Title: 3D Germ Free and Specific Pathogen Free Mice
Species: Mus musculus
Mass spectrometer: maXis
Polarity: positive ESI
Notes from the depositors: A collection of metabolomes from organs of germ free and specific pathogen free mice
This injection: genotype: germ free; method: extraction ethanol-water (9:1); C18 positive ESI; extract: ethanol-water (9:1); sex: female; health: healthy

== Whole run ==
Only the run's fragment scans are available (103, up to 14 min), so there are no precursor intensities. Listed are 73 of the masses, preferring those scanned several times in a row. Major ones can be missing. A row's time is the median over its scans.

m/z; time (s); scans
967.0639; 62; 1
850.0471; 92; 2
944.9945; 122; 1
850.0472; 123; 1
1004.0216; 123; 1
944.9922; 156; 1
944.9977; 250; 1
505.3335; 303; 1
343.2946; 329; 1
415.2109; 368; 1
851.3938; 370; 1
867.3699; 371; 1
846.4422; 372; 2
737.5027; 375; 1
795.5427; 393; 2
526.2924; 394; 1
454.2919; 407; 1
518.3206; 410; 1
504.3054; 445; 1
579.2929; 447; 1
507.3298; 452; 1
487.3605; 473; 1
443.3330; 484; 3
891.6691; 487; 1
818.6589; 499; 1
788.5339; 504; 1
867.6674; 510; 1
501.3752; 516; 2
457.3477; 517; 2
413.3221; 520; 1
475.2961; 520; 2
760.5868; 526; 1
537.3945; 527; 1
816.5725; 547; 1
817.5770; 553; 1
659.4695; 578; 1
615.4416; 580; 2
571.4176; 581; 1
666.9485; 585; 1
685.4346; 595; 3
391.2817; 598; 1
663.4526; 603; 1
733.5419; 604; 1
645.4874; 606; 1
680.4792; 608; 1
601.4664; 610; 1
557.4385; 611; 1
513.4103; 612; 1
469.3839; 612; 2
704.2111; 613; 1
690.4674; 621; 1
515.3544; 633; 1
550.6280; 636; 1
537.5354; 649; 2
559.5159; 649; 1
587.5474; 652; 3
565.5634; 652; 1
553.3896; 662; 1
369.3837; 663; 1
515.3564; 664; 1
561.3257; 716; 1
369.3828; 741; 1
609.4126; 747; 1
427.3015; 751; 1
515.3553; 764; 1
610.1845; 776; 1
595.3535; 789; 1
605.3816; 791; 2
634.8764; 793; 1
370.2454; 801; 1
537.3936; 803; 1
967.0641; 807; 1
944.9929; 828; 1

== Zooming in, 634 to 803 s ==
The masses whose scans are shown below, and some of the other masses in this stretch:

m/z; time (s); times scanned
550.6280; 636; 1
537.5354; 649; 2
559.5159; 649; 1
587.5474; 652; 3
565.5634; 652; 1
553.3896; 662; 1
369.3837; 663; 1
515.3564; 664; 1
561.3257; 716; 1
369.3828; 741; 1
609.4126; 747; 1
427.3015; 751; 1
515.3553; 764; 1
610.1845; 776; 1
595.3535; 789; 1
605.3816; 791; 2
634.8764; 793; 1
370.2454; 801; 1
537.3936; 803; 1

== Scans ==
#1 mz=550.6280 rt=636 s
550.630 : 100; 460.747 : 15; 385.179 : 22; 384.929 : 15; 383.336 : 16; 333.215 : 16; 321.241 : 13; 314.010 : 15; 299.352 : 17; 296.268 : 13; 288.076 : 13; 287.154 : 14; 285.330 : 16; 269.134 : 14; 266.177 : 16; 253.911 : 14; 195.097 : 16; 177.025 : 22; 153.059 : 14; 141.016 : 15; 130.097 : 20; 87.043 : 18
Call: Ion formula probably C38H80N+. Much of the strong signal is not assigned to this ion.

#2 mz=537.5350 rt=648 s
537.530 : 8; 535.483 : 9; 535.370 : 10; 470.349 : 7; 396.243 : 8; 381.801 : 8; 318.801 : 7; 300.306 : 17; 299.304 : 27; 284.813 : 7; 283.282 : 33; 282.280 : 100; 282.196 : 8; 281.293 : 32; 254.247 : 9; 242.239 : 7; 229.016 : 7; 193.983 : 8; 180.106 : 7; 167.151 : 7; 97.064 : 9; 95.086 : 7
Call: Ion formula probably C34H69N2O2+. Estimated probability 0.82.
Annotated peaks: 537.530: C34H69N2O2+ (precursor); 299.304: C18H39N2O+; 282.280: C18H36NO+; 254.247: C16H32NO+; 97.064: C6H9O+; 95.086: C7H11+
Structure candidates for C34H68N2O2 [M+H]+, most likely first: N-[2-(hexadecanoylamino)ethyl]hexadecanamide, CCCCCCCCCCCCCCCC(=O)NCCNC(=O)CCCCCCCCCCCCCCC (29%); 2-hexyl-N-[2-(2-hexyldecanoylamino)ethyl]decanamide, CCCCCCCCC(CCCCCC)C(=O)NCCNC(=O)C(CCCCCC)CCCCCCCC (5%); not listed (66%)

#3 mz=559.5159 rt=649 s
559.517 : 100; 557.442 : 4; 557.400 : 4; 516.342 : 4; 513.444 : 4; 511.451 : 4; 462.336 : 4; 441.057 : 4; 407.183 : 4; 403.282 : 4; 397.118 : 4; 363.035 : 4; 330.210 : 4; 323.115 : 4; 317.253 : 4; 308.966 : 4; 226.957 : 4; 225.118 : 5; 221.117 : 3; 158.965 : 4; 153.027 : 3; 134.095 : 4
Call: Ion formula probably C34H68N2NaO2+. Another ion of the same compound would help confirm this.

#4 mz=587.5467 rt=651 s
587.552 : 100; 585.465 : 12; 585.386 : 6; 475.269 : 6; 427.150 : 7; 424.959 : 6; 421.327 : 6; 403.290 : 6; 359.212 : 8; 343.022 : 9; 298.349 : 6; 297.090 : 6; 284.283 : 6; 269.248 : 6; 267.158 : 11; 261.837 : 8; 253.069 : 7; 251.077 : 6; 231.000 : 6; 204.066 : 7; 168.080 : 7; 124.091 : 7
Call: Ion formula probably C36H72N2NaO2+. Another ion of the same compound would help confirm this.

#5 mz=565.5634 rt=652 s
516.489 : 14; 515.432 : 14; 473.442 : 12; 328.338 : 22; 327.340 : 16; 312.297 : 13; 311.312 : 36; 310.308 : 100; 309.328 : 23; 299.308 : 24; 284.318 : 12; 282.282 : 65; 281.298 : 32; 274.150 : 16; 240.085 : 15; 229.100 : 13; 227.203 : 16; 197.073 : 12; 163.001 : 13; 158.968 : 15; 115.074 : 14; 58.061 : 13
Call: Ion formula C36H73N2O2+; adduct and structure open. A better scan would help confirm this. Much of the strong signal is not assigned to this ion.

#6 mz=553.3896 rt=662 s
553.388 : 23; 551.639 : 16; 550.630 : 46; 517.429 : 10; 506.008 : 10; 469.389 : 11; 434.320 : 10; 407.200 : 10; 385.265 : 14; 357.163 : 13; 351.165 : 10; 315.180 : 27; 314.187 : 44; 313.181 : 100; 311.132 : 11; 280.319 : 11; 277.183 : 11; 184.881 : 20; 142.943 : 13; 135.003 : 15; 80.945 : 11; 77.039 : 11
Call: Ion formula probably C33H54NaO5+. A better scan would help confirm this. Much of the strong signal is not assigned to this ion.

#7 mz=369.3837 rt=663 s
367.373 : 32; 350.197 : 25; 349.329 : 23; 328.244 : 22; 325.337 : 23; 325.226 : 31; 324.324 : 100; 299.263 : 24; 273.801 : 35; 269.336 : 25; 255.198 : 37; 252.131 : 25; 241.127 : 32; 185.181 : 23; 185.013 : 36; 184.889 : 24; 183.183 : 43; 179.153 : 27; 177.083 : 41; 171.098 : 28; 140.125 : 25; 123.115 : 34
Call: Ion formula probably C23H49N2O+. Much of the strong signal is not assigned to this ion.

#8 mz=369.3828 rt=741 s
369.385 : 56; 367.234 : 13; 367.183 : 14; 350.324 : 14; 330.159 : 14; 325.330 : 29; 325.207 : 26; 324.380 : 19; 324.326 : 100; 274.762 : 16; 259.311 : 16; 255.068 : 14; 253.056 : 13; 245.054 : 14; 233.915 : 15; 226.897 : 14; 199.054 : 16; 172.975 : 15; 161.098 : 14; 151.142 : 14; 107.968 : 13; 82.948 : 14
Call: Ion formula probably C23H49N2O+.

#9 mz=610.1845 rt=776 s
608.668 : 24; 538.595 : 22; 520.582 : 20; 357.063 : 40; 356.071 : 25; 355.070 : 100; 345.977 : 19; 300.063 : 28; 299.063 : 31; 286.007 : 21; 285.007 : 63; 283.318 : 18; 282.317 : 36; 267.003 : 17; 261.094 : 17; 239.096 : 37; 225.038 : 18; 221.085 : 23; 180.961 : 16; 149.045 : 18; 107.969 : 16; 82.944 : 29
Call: Reads as siloxane background ion. A better scan would help confirm this. Estimated probability 0.92.

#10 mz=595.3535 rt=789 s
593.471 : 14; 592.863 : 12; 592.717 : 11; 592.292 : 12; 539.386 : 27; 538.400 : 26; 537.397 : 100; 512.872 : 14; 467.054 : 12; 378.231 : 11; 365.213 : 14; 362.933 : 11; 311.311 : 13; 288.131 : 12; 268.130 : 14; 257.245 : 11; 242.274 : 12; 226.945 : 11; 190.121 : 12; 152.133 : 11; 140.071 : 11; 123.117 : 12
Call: Fragments with one fitting formula: 140.071 C7H10NO2+, 123.117 C9H15+.

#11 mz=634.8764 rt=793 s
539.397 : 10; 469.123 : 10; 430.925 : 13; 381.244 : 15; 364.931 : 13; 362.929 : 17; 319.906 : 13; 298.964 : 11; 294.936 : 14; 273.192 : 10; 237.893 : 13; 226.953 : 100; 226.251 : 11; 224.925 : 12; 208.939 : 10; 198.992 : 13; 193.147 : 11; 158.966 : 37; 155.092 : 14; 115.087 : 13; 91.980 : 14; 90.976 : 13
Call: Reads as salt cluster ion. A better scan would help confirm this. Estimated probability 0.78.

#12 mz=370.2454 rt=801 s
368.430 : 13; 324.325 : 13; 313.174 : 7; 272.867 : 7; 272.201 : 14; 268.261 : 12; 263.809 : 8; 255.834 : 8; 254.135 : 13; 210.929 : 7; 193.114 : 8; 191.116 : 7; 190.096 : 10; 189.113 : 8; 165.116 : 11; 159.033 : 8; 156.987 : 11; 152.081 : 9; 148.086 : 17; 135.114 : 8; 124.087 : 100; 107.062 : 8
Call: Fragments with one fitting formula: 152.081 C7H10N3O+, 148.086 C8H10N3+.

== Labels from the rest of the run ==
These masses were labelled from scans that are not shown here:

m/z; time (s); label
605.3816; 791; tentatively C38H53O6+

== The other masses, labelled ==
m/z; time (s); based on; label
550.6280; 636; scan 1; tentatively C38H80N+ (the spectrum may be mixed)
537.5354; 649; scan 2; tentatively C34H69N2O2+
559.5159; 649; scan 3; tentatively C34H68N2NaO2+
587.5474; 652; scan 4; tentatively C36H72N2NaO2+
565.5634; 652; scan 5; probably C36H73N2O2+ (the spectrum may be mixed)
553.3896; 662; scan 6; tentatively C33H54NaO5+ (the spectrum may be mixed)
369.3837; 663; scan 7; tentatively C23H49N2O+ (the spectrum may be mixed)
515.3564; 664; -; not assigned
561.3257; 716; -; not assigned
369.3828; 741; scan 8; tentatively C23H49N2O+
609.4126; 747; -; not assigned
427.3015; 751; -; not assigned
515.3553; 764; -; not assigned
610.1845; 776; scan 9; probably a siloxane background ion
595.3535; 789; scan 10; not assigned
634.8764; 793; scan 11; probably a salt cluster ion
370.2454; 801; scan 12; not assigned
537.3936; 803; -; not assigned